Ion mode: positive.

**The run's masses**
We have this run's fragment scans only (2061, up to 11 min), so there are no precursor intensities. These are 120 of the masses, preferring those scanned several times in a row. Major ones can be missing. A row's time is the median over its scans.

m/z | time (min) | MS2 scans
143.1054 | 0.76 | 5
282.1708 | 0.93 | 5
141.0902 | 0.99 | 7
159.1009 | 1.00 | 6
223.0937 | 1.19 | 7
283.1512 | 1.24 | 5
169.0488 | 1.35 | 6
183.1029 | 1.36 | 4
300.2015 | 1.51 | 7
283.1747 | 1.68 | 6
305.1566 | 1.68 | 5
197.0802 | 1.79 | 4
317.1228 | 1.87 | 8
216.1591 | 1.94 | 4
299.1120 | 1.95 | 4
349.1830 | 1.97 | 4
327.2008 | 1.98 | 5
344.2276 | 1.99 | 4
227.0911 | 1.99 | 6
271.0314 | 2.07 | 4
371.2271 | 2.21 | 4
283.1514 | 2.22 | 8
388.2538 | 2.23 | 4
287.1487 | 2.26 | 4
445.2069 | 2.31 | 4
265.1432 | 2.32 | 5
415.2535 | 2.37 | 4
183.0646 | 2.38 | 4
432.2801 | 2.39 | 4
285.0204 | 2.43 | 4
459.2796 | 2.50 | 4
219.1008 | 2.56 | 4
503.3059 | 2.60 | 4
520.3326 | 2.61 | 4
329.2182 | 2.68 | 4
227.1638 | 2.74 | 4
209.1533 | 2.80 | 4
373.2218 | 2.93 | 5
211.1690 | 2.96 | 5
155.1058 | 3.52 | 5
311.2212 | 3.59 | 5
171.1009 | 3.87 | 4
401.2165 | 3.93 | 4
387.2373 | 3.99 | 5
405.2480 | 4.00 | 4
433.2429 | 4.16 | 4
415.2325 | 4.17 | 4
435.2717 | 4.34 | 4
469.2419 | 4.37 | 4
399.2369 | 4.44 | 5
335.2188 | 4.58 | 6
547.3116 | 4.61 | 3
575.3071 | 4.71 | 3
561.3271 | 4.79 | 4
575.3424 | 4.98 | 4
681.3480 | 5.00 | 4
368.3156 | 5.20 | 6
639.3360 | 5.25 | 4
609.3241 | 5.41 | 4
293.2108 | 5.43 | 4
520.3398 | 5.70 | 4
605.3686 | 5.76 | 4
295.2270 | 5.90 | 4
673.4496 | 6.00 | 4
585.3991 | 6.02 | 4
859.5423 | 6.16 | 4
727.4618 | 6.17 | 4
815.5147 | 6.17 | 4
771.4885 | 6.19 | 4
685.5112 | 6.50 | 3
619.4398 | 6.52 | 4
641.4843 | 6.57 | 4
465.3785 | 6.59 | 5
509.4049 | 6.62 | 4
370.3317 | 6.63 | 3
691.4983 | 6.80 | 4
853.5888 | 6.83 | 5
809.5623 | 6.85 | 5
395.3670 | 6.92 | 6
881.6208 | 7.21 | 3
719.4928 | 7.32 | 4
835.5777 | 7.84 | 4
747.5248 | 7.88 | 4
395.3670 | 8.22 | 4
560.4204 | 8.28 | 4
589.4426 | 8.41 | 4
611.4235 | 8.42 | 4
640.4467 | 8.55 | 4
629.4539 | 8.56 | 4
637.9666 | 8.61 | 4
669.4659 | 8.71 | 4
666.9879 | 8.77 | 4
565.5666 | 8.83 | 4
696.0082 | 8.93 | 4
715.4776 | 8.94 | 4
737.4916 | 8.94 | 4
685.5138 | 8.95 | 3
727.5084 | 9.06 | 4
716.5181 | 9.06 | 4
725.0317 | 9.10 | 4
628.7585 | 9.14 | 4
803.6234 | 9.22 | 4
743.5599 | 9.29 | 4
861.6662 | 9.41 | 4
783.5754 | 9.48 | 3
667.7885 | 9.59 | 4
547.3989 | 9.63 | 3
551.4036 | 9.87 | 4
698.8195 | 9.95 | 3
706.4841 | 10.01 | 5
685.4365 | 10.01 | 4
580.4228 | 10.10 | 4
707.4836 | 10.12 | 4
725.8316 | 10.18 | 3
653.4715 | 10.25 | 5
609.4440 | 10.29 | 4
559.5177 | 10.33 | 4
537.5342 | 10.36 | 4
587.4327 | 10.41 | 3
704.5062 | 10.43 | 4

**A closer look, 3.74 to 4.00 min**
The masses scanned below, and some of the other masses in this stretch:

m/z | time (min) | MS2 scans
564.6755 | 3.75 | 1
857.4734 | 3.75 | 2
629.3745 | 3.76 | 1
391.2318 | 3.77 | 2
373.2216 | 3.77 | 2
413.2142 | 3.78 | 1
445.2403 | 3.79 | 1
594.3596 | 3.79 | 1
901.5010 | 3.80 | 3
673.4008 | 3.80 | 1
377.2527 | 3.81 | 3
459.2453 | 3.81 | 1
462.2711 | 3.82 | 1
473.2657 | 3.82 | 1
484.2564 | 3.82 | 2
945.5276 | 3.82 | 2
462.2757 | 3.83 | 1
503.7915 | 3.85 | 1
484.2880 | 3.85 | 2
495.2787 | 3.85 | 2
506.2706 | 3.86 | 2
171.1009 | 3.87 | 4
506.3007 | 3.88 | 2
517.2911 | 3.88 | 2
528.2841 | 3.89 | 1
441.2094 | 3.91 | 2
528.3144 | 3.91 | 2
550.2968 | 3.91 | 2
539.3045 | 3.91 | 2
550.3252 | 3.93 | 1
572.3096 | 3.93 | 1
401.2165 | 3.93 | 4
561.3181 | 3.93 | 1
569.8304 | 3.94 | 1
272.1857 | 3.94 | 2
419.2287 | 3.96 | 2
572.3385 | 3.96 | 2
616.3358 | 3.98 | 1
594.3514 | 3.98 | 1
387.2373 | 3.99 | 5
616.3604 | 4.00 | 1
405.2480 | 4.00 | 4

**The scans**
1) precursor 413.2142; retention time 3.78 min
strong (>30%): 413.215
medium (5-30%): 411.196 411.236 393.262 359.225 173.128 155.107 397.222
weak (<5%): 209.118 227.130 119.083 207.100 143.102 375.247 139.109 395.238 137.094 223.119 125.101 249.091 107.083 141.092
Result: Tentative composition C19H34NaO8+.

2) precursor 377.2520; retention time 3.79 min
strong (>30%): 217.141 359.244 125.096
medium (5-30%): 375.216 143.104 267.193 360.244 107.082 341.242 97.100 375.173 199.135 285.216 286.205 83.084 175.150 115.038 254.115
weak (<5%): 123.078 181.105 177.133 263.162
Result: Tentative composition C19H37O7+. A better scan would help confirm this.

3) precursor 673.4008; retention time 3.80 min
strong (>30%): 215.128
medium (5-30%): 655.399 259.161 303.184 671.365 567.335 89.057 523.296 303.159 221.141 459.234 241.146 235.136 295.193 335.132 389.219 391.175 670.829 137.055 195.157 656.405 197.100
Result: Composition C31H61O15+; not identified further. A better scan would help confirm this.

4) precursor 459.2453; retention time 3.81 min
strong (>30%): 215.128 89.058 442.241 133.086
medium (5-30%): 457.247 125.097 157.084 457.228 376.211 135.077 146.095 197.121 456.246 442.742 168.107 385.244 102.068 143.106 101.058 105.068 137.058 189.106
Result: Neutral losses: C2H2O3 to 385.244. Fragments with one fitting formula: 143.106 C8H15O2+. No confident formula. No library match.

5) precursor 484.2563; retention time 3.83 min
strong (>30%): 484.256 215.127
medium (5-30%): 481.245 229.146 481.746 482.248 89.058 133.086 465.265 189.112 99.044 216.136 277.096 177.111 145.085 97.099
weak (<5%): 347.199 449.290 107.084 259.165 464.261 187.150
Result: Fragments with one fitting formula: 145.085 C7H13O3+. No confident formula. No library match.

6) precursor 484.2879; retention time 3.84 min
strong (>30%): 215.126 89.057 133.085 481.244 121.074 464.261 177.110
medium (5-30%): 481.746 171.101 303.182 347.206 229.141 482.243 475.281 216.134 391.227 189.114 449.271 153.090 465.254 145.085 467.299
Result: Tentative composition C25H42NO8+. A better scan would help confirm this.

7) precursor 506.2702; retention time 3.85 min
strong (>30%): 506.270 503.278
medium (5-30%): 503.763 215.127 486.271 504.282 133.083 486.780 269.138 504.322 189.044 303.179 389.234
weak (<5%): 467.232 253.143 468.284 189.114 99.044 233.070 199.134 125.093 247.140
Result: Tentative composition C25H41NNaO8+. This ion alone may not settle the call.

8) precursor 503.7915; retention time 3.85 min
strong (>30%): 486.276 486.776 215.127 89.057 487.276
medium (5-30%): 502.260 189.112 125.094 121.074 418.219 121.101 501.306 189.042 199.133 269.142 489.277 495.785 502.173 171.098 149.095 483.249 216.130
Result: Fragments with one fitting formula: 149.095 C10H13O+, 121.101 C9H13+. No confident formula. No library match.

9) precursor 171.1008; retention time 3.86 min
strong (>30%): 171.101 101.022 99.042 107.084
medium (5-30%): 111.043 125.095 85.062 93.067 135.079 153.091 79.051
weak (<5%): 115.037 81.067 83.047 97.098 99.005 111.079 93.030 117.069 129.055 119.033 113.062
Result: Neutral losses: H2O to 153.091, 2 H2O to 135.079, CH2O2 to 125.095, CH2O2 + H2O to 107.084. Composition C9H15O3+; not identified further. A better scan would help confirm this.

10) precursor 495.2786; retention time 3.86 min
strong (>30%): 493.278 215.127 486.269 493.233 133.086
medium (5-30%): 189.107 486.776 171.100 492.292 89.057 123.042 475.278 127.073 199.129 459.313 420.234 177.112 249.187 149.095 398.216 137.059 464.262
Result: Tentative composition C23H43O11+. A better scan would help confirm this. Much of the strong signal is not assigned to this ion.

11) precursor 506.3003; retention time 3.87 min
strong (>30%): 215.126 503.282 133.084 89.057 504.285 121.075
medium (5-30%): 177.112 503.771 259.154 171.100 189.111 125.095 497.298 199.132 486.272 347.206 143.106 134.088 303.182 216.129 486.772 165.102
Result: Fragments with one fitting formula: 165.102 C9H13N2O+, 143.106 C8H15O2+, 121.075 C7H9N2+. No confident formula. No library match.

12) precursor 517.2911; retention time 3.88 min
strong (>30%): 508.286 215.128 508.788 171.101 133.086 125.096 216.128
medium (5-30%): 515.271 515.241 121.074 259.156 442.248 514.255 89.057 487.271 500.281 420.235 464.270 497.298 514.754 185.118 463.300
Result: Fragments with one fitting formula: 171.101 C9H15O3+, 133.086 C6H13O3+, 125.096 C8H13O+. No confident formula. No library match.

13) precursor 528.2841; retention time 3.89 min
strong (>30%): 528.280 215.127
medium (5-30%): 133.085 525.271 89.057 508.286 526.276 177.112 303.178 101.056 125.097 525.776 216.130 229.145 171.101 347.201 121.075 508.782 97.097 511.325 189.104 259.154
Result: Fragments with one fitting formula: 171.101 C9H15O3+, 121.075 C7H9N2+. No confident formula. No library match.

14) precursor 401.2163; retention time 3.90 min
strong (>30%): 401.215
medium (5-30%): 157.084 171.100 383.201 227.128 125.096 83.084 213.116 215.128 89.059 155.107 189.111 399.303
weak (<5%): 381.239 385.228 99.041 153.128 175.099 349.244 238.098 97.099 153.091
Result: Tentative composition C20H33O8+.

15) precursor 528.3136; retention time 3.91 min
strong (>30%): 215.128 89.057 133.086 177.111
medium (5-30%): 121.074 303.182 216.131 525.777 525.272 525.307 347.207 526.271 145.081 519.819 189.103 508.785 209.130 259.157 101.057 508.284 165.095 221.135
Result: Fragments with one fitting formula: 133.086 C6H13O3+. No confident formula. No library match.

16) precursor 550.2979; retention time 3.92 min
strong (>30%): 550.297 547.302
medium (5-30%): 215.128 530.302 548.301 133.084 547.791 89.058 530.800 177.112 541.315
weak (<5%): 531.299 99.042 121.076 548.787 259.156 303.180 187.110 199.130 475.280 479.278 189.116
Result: Tentative composition C29H44NO9+. The call may need more than this one scan.

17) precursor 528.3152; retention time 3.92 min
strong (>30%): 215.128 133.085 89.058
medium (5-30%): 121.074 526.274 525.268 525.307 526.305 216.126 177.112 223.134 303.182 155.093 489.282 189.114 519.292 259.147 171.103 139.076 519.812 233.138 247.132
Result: Fragments with one fitting formula: 133.085 C6H13O3+. No confident formula. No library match.

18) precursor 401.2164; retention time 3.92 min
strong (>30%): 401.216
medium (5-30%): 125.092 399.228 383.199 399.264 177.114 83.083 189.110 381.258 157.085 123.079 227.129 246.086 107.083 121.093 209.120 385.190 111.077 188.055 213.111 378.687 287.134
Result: Tentative composition C20H33O8+. Much of the strong signal is not assigned to this ion.

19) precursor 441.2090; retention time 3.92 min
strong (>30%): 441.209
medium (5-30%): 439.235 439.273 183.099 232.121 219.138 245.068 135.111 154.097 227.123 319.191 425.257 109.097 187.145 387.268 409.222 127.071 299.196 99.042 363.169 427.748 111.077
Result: Tentative composition C20H34NaO9+. This ion alone may not settle the call.

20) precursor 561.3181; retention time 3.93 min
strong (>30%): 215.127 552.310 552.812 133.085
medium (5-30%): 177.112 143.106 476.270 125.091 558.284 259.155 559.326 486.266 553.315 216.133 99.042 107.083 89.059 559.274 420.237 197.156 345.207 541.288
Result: Fragments with one fitting formula: 143.106 C8H15O2+, 133.085 C6H13O3+, 89.059 C4H9O2+. No confident formula. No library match.

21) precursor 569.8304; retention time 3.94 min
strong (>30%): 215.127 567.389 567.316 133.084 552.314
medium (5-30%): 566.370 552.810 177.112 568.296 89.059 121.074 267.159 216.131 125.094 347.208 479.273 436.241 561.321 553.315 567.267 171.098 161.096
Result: Fragments with one fitting formula: 89.059 C4H9O2+. No confident formula. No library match.

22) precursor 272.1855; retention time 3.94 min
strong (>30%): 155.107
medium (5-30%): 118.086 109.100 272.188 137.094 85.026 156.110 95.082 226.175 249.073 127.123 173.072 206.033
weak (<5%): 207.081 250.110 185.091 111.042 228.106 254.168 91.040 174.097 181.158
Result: Likely formula C14H25NO4 ([M+H]+, ion C14H26NO4+).

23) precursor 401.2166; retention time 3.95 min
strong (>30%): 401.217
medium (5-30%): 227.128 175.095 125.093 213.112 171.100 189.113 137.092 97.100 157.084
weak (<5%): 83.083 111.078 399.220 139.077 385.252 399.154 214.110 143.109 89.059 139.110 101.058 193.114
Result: Tentative composition C20H33O8+.

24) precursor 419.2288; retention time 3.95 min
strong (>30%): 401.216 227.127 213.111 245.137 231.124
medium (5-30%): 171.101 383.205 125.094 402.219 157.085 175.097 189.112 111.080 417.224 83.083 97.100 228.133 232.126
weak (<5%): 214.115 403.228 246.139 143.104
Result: Neutral losses: H2O to 401.216. Assigned ions: 401.216 C20H33O8+, 245.137 C12H21O5+, 227.127 C12H19O4+, 213.111 C11H17O4+. Tentative composition C20H35O9+.

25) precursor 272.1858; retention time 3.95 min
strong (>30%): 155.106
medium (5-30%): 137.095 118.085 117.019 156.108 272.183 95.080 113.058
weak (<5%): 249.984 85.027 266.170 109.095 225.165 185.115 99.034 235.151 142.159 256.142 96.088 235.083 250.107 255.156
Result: Likely formula C14H25NO4 ([M+H]+, ion C14H26NO4+). Class: Carboxylic acids and derivatives.

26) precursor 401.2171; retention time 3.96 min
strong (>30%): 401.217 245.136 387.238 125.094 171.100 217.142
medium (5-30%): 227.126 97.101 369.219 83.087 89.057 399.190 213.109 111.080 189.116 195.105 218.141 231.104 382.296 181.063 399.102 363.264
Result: Tentative composition C20H33O8+. A better scan would help confirm this.

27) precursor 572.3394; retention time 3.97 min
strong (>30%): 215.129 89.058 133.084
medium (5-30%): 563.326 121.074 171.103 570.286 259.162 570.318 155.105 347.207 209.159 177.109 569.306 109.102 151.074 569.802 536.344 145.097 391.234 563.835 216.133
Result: Tentatively [N-]=[N+]=NCCOCCOCCOCCOCCOCCOCCOCCOCCOCCOCCOCCO (C24H49N3O12, [M+H]+). A better scan would help confirm this.
Candidates for C24H49N3O12 [M+H]+, with the chance of each:
  0.68 [N-]=[N+]=NCCOCCOCCOCCOCCOCCOCCOCCOCCOCCOCCOCCO
  0.32 other

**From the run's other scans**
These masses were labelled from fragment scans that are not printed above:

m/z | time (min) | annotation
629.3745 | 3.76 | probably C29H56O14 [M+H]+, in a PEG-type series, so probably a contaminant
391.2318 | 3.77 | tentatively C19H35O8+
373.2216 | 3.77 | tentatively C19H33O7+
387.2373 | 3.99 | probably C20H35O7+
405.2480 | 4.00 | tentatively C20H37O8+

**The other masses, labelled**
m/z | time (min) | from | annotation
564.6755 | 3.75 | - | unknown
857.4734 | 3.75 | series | probably an ethoxylated polymer, one of a series 44.026 Da apart in neutral mass
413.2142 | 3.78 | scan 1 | tentatively C19H34NaO8+
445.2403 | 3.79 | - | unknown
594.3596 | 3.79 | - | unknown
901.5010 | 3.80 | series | probably an ethoxylated polymer, one of a series 44.026 Da apart in neutral mass
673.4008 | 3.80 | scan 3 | probably C31H61O15+, in a PEG-type series, so probably a contaminant
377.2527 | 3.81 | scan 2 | tentatively C19H37O7+
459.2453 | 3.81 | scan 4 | unknown
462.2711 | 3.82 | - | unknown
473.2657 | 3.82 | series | probably an ethoxylated polymer, one of a series 44.026 Da apart in neutral mass
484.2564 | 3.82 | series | probably an ethoxylated polymer, one of a series 44.026 Da apart in neutral mass
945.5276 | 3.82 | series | probably an ethoxylated polymer, one of a series 44.026 Da apart in neutral mass
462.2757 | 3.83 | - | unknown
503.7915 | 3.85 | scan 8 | unknown
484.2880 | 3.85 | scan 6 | tentatively C25H42NO8+
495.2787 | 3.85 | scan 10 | tentatively C23H43O11+ (the spectrum may be mixed), in a PEG-type series, so probably a contaminant
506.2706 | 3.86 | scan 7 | tentatively C25H41NNaO8+, in a PEG-type series, so probably a contaminant
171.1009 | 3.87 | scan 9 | probably C9H15O3+
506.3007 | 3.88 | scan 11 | unknown
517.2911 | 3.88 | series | probably an ethoxylated polymer, one of a series 44.026 Da apart in neutral mass
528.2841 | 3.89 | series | probably an ethoxylated polymer, one of a series 44.026 Da apart in neutral mass
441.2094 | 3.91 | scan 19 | tentatively C20H34NaO9+
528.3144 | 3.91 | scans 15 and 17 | unknown
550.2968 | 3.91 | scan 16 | tentatively C29H44NO9+, in a PEG-type series, so probably a contaminant
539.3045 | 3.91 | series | probably an ethoxylated polymer, one of a series 44.026 Da apart in neutral mass
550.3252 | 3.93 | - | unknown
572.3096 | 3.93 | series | probably an ethoxylated polymer, one of a series 44.026 Da apart in neutral mass
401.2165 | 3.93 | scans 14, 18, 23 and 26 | tentatively C20H33O8+
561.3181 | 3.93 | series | probably an ethoxylated polymer, one of a series 44.026 Da apart in neutral mass
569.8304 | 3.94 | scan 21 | unknown
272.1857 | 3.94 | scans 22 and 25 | probably C14H25NO4 [M+H]+
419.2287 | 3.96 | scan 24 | tentatively C20H35O9+
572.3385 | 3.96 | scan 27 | tentatively [N-]=[N+]=NCCOCCOCCOCCOCCOCCOCCOCCOCCOCCOCCOCCO, C24H49N3O12 [M+H]+, usually a lab contaminant
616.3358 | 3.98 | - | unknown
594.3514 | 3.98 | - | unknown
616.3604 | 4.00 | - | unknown